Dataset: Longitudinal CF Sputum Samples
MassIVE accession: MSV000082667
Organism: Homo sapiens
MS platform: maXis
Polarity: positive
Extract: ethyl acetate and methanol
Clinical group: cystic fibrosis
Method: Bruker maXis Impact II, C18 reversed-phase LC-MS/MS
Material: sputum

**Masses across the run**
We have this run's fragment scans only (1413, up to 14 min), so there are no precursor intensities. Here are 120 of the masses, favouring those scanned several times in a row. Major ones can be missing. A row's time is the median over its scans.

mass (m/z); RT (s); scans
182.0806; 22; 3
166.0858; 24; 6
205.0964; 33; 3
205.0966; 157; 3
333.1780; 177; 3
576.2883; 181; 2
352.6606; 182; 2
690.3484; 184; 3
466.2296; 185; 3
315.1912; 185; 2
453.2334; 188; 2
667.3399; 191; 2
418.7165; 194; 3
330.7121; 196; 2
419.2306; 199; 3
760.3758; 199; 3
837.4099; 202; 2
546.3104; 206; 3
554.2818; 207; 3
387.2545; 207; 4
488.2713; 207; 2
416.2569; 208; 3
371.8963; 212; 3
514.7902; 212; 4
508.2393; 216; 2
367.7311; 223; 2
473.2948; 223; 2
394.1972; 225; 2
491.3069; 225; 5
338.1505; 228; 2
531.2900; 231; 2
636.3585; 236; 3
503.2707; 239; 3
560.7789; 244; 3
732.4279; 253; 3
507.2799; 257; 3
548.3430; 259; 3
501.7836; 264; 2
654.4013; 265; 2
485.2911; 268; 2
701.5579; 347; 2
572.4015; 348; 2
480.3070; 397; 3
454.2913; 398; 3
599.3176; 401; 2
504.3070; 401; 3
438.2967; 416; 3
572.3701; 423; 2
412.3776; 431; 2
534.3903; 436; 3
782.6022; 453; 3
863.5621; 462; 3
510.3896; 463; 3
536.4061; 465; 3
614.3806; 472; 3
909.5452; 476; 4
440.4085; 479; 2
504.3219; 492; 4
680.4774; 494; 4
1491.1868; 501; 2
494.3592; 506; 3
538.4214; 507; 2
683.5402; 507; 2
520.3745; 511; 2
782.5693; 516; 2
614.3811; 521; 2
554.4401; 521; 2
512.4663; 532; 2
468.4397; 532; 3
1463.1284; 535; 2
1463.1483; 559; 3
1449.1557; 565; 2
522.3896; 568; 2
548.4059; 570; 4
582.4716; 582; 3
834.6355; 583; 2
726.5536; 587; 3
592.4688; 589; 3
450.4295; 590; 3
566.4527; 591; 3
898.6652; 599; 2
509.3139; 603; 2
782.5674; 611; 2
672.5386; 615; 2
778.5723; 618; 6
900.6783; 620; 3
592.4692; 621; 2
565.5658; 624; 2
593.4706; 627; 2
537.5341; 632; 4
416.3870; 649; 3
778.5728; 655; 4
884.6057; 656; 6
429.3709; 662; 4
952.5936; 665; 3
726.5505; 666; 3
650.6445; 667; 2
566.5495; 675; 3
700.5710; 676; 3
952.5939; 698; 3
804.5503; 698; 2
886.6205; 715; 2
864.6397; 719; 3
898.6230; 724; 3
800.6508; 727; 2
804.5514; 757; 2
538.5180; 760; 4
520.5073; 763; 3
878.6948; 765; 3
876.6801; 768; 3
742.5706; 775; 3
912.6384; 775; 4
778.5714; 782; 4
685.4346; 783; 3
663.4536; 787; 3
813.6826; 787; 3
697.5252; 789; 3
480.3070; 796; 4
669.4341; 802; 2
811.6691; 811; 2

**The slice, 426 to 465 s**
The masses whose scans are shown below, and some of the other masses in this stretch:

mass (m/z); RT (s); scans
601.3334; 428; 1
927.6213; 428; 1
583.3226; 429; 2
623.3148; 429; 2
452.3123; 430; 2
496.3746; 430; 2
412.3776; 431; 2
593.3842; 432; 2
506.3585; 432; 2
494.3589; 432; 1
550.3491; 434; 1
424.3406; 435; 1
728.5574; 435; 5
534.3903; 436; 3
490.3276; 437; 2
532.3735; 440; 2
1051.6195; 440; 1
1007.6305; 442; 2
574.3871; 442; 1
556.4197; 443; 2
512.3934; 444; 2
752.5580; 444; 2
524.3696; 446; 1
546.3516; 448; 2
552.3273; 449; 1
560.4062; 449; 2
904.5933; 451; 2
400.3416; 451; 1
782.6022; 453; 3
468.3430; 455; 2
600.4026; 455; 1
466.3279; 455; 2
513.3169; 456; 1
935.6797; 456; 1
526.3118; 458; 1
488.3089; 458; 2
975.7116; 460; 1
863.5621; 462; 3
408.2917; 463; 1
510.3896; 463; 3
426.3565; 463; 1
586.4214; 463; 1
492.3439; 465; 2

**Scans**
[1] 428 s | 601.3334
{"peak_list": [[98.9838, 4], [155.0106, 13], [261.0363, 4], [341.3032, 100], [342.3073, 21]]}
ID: Tentatively the lipid LPI 18:0 (C27H53O12P, [M+H]+).
Assigned peaks: 98.9838 H4O4P+; 155.0106 C3H8O5P+; 261.0363 C6H14O9P+; 341.3032 C21H41O3+

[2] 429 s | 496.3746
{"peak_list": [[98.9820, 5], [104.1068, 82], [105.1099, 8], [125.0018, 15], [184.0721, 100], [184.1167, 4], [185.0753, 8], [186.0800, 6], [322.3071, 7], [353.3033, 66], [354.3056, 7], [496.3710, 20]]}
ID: Tentatively the lipid LPC O-17:0 (C25H54NO6P, [M+H]+).
Assigned peaks: 104.1068 C5H14NO+; 353.3033 C22H41O3+; 496.3710 C25H55NO6P+ precursor

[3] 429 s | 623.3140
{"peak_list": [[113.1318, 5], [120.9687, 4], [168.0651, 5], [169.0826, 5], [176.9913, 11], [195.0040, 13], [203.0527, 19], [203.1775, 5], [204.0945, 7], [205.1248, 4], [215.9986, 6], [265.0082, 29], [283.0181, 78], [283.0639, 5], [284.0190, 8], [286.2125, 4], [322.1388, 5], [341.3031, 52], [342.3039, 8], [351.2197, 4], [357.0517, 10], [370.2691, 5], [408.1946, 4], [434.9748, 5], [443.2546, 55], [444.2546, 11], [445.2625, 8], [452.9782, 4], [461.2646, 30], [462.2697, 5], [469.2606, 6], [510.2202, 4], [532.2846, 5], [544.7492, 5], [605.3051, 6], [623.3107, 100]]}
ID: Elutes with scan 1, and together they fit one molecule, C27H53O12P, as [M+H]+ there and [M+Na]+ here. From this scan alone: Fragments with one fitting formula: 168.0651 C8H10NO3+, 113.1318 C8H17+. No formula scored well. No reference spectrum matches.

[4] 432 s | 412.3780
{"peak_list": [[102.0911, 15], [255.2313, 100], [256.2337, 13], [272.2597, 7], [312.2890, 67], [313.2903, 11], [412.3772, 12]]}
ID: Ion C25H50NO3+, likely [M+H]+ of C25H49NO3; structure open. Class: Fatty Acyls.
Assigned peaks: 102.0911 C5H12NO+; 255.2313 C16H31O2+ (C9H19NO lost); 312.2890 C19H38NO2+ (C6H12O lost); 412.3772 C25H50NO3+ precursor
Structure candidates for C25H49NO3 [M+H]+, most likely first: CCCCCCCCCCCCCC(=O)OCCN1C(C)(C)CC(O)CC1(C)C (in silico) 0.18; other 0.82

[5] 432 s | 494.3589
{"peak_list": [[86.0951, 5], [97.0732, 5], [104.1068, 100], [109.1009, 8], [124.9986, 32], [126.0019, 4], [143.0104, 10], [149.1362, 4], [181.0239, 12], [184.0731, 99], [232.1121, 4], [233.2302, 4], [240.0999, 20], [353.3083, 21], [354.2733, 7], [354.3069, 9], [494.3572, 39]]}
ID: Ion C25H53NO6P+, likely [M+H]+ of C25H52NO6P; structure open. Class: Glycerophospholipids.
Assigned peaks: 104.1068 C5H14NO+; 109.1009 C8H13+; 124.9986 C2H6O4P+; 143.0104 C2H8O5P+; 240.0999 C8H19NO5P+; 494.3572 C25H53NO6P+ precursor

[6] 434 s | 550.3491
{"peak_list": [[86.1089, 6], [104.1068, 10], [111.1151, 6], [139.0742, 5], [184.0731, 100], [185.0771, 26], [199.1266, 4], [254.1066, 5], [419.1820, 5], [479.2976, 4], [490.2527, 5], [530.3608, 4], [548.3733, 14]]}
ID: Ion C27H53NO8P+, likely [M+H]+ of C27H52NO8P; structure open. Class: Glycerophospholipids.
Assigned peaks: 104.1068 C5H14NO+; 139.0742 C8H11O2+

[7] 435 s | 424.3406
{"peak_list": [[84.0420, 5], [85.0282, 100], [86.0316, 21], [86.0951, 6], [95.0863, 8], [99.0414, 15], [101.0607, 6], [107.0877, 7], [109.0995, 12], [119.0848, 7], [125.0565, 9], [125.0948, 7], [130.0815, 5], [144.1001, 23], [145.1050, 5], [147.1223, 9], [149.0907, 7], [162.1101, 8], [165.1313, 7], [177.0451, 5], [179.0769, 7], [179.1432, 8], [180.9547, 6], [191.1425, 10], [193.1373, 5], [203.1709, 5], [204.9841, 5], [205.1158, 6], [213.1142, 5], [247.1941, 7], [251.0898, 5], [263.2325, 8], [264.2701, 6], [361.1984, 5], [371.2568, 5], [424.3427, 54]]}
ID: [M+H]+ of CAR 18:2, C25H45NO4 (rule-based lipid annotation).
Assigned peaks: 85.0282 C4H5O2+; 95.0863 C7H11+; 119.0848 C9H11+; 179.1432 C12H19O+; 191.1425 C13H19O+; 424.3427 C25H46NO4+ precursor

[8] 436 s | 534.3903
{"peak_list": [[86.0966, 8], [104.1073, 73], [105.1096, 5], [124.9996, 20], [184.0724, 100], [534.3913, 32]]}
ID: Ion C28H57NO6P+, likely [M+H]+ of C28H56NO6P; structure open. Class: Glycerophospholipids.
Assigned peaks: 86.0966 C5H12N+; 104.1073 C5H14NO+; 124.9996 C2H6O4P+; 534.3913 C28H57NO6P+ precursor

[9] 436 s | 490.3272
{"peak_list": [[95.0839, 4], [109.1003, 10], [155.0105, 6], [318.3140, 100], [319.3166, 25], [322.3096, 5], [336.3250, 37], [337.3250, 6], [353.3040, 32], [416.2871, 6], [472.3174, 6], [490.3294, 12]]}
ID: Ion C25H49NO6P+, likely [M+H]+ of C25H48NO6P; structure open. Class: Glycerophospholipids.
Assigned peaks: 109.1003 C8H13+; 155.0105 C3H8O5P+; 318.3140 C22H40N+ (C3H9O6P lost); 322.3096 C21H40NO+ (C4H9O5P lost); 336.3250 C22H42NO+ (C3H7O5P lost); 353.3040 C22H41O3+ (C3H8NO3P lost); 472.3174 C25H47NO5P+ (H2O lost); 490.3294 C25H49NO6P+ precursor
Structure candidates for C25H48NO6P [M+H]+, most likely first: CCC=CCC=CCC=CCCCCCCCCCCNCCOP(=O)(O)OCC(O)CO (in silico) 0.06; CCCCCCCCC=CCCCCCCCCC#COCC(O)COP(=O)(O)OCCN 0.04; other 0.90

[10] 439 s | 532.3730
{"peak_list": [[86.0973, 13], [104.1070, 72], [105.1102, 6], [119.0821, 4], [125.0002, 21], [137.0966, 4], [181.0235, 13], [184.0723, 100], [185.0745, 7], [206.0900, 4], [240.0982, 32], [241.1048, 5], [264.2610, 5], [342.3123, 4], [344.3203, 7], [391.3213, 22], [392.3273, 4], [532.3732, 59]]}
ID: Tentatively the lipid LPC O-20:3 (C28H54NO6P, [M+H]+).
Assigned peaks: 104.1070 C5H14NO+; 125.0002 C2H6O4P+; 137.0966 C9H13O+; 240.0982 C8H19NO5P+; 532.3732 C28H55NO6P+ precursor

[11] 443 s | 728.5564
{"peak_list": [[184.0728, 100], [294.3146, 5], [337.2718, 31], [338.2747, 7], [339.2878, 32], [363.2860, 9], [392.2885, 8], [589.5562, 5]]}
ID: Composition C41H79NO7P+; not identified further. Class: Glycerophospholipids.
Assigned peaks: 294.3146 C20H40N+; 337.2718 C21H37O3+; 339.2878 C21H39O3+; 589.5562 C39H73O3+ (C2H6NO4P lost)

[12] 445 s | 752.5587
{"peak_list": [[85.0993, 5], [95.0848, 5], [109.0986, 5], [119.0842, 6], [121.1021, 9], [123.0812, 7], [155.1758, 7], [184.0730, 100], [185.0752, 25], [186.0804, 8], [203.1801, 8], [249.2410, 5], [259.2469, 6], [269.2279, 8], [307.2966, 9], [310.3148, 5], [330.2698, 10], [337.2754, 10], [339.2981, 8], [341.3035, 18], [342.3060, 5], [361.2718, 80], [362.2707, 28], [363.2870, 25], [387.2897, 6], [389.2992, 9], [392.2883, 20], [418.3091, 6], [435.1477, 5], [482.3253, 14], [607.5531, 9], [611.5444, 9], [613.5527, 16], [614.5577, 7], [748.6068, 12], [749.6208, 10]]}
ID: Composition C43H79NO7P+; not identified further. Class: Glycerophospholipids.
Assigned peaks: 95.0848 C7H11+; 341.3035 C21H41O3+; 361.2718 C23H37O3+; 387.2897 C25H39O3+; 613.5527 C41H73O3+ (C2H6NO4P lost)

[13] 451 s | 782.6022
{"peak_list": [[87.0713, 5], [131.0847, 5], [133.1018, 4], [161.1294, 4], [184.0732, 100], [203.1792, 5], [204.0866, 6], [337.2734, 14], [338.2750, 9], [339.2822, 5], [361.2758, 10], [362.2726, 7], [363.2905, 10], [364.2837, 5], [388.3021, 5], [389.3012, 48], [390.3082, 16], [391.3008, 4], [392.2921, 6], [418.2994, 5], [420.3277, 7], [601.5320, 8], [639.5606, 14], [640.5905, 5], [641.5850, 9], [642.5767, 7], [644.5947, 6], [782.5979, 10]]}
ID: Level 4: C45H85NO7P+.
Assigned peaks: 131.0847 C10H11+; 133.1018 C10H13+; 203.1792 C15H23+; 337.2734 C21H37O3+; 361.2758 C26H35N+•; 364.2837 C22H38NO3+; 392.2921 C20H43NO4P+; 641.5850 C43H77O3+ (C2H8NO4P lost); 644.5947 C42H78NO3+ (C3H7O4P lost); 782.5979 C45H85NO7P+ precursor

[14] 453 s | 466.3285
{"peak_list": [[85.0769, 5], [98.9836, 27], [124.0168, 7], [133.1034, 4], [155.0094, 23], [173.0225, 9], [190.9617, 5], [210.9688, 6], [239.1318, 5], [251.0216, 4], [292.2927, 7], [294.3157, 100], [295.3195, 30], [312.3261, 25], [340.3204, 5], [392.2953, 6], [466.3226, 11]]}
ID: Ion C23H49NO6P+, likely [M+H]+ of C23H48NO6P; structure open. Class: Glycerophospholipids.
Assigned peaks: 98.9836 H4O4P+; 155.0094 C3H8O5P+; 294.3157 C20H40N+ (C3H9O6P lost); 312.3261 C20H42NO+ (C3H7O5P lost); 340.3204 C21H42NO2+ (C2H7O4P lost); 466.3226 C23H49NO6P+ precursor
Structure candidates for C23H48NO6P [M+H]+, most likely first: CCCCCCCCC=CCCCCCCCCNCCOP(=O)(O)OCC(O)CO (in silico) 0.09; other 0.91

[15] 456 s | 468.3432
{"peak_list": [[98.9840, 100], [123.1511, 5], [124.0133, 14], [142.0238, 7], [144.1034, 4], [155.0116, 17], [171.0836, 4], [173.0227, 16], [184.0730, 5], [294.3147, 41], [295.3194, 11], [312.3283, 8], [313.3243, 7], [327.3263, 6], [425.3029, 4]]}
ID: Likely the lipid LPE O-18:0 (C23H50NO6P, [M+H]+).
Assigned peaks: 98.9840 H4O4P+; 294.3147 C20H40N+; 425.3029 C21H46O6P+ (C2H5N lost)

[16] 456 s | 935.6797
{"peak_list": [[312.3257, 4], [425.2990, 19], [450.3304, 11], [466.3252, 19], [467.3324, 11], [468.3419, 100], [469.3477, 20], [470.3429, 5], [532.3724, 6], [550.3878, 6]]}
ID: Elutes with scan 15, and together they fit one molecule, C23H50NO6P, as [M+H]+ there and [2M+H]+ here. The ion is then C46H101N2O12P2+.
Assigned peaks: 312.3257 C20H42NO+; 425.2990 C23H41N2O5+; 467.3324 C22H47N2O8+; 468.3419 C23H51NO6P+

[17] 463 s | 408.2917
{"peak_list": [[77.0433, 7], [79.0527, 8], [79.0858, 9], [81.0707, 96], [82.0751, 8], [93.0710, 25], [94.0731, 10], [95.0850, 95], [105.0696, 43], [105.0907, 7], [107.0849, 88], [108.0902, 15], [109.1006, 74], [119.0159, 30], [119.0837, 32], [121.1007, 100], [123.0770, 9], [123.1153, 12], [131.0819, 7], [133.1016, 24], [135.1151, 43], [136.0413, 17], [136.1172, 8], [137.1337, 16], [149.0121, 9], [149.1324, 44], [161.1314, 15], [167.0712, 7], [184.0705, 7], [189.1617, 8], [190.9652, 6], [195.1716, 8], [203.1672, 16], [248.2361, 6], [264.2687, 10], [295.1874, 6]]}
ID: Ion C24H42NO2S+, likely [M+H]+ of C24H41NO2S; structure open. Class: Prenol lipids.
Assigned peaks: 95.0850 C7H11+; 105.0696 C8H9+; 105.0907 C5H13O2+; 107.0849 C8H11+; 109.1006 C8H13+; 119.0159 C4H7O2S+; 121.1007 C9H13+; 133.1016 C10H13+; 149.1324 C11H17+; 161.1314 C12H17+; 203.1672 C14H21N+•; 248.2361 C17H30N+ (C7H12O2S lost); 264.2687 C18H34N+ (C6H8O2S lost)
Structure candidates for C24H41NO2S [M+H]+, most likely first: COC(=O)C(CS)NCC=C(C)CCC=C(C)CCC=C(C)CCC=C(C)C 0.19; other 0.81

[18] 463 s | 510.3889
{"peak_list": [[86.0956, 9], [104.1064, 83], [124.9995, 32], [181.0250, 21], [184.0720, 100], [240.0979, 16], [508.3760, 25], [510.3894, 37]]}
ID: [M+H]+ of C26H56NO6P. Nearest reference: LPC O-18:0; the fit is partial. Compound class: ether lysophosphatidylcholine.
Assigned peaks: 104.1064 C5H14NO+; 124.9995 C2H6O4P+; 181.0250 C5H10O5P+; 510.3894 C26H57NO6P+ precursor

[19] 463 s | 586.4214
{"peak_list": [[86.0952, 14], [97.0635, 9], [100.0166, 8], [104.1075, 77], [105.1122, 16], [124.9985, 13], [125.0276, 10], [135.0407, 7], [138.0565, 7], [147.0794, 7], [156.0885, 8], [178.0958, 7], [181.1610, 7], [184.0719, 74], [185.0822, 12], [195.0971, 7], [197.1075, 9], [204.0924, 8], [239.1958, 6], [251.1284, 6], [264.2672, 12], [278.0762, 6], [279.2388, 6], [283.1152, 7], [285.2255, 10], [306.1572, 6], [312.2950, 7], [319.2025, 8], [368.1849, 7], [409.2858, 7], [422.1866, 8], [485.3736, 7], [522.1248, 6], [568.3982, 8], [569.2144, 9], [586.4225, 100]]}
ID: Composition C32H61NO6P+; not identified further. Class: Glycerophospholipids.
Assigned peaks: 104.1075 C5H14NO+; 147.0794 C10H11O+; 185.0822 C12H11NO+•; 264.2672 C18H34N+; 319.2025 C16H32O4P+; 409.2858 C24H42O3P+ (C8H19NO3 lost); 485.3736 C28H54O4P+ (C4H7NO2 lost); 586.4225 C32H61NO6P+ precursor

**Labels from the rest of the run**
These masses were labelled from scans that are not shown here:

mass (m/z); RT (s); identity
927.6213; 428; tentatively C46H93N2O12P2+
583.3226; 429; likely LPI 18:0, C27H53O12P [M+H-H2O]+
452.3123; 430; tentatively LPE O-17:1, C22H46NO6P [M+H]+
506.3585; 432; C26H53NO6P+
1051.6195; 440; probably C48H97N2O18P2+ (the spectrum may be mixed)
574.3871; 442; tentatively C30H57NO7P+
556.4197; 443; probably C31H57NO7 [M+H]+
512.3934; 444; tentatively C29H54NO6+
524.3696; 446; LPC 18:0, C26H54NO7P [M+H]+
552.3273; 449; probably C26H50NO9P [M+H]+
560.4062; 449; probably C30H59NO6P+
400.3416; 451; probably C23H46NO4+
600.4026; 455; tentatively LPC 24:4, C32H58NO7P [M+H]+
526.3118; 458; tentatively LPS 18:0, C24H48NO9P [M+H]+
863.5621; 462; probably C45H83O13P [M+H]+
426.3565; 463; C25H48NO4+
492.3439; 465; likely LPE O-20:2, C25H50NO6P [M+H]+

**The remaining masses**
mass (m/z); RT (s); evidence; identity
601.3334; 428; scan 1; tentatively LPI 18:0, C27H53O12P [M+H]+
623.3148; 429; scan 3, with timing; probably [M+Na]+ of the molecule that gives 601.3334 (tentatively LPI 18:0)
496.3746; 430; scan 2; tentatively LPC O-17:0, C25H54NO6P [M+H]+
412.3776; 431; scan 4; probably C25H49NO3 [M+H]+
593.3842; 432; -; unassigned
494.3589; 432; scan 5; probably C25H52NO6P [M+H]+
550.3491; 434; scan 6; probably C27H52NO8P [M+H]+
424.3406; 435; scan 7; CAR 18:2, C25H45NO4 [M+H]+
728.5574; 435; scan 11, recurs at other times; C41H79NO7P+ (perhaps background, or a peak's tail)
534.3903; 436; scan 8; probably C28H56NO6P [M+H]+
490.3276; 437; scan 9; probably C25H48NO6P [M+H]+
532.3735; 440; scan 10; tentatively LPC O-20:3, C28H54NO6P [M+H]+
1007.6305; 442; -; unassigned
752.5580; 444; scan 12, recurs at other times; C43H79NO7P+ (perhaps background, or a peak's tail)
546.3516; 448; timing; probably [M+Na]+ of the molecule that gives 524.3696 (LPC 18:0)
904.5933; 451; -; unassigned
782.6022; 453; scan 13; C45H85NO7P+
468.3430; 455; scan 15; likely LPE O-18:0, C23H50NO6P [M+H]+
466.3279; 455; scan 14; probably C23H48NO6P [M+H]+
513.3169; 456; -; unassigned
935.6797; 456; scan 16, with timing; probably [2M+H]+ of the molecule that gives 468.3430 (likely LPE O-18:0)
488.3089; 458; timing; probably [M+Na]+ of the molecule that gives 466.3279 (C23H48NO6P)
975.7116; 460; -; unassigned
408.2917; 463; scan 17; probably C24H41NO2S [M+H]+
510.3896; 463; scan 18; tentatively LPC O-18:0 or an isomer, C26H56NO6P [M+H]+
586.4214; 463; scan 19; C32H61NO6P+

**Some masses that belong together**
- At 428 s, 2 masses probably come from one molecule, tentatively LPI 18:0 (C27H53O12P): 601.3334 [M+H]+ and 623.3148 [M+Na]+.
- At 446 s, 2 masses probably come from one molecule, LPC 18:0 (C26H54NO7P): 524.3696 [M+H]+ and 546.3516 [M+Na]+.
- At 455 s, 2 masses probably come from one molecule, likely LPE O-18:0 (C23H50NO6P): 468.3430 [M+H]+ and 935.6797 [2M+H]+.
- At 455 s, 2 masses probably come from one molecule, C23H48NO6P: 466.3279 [M+H]+ and 488.3089 [M+Na]+.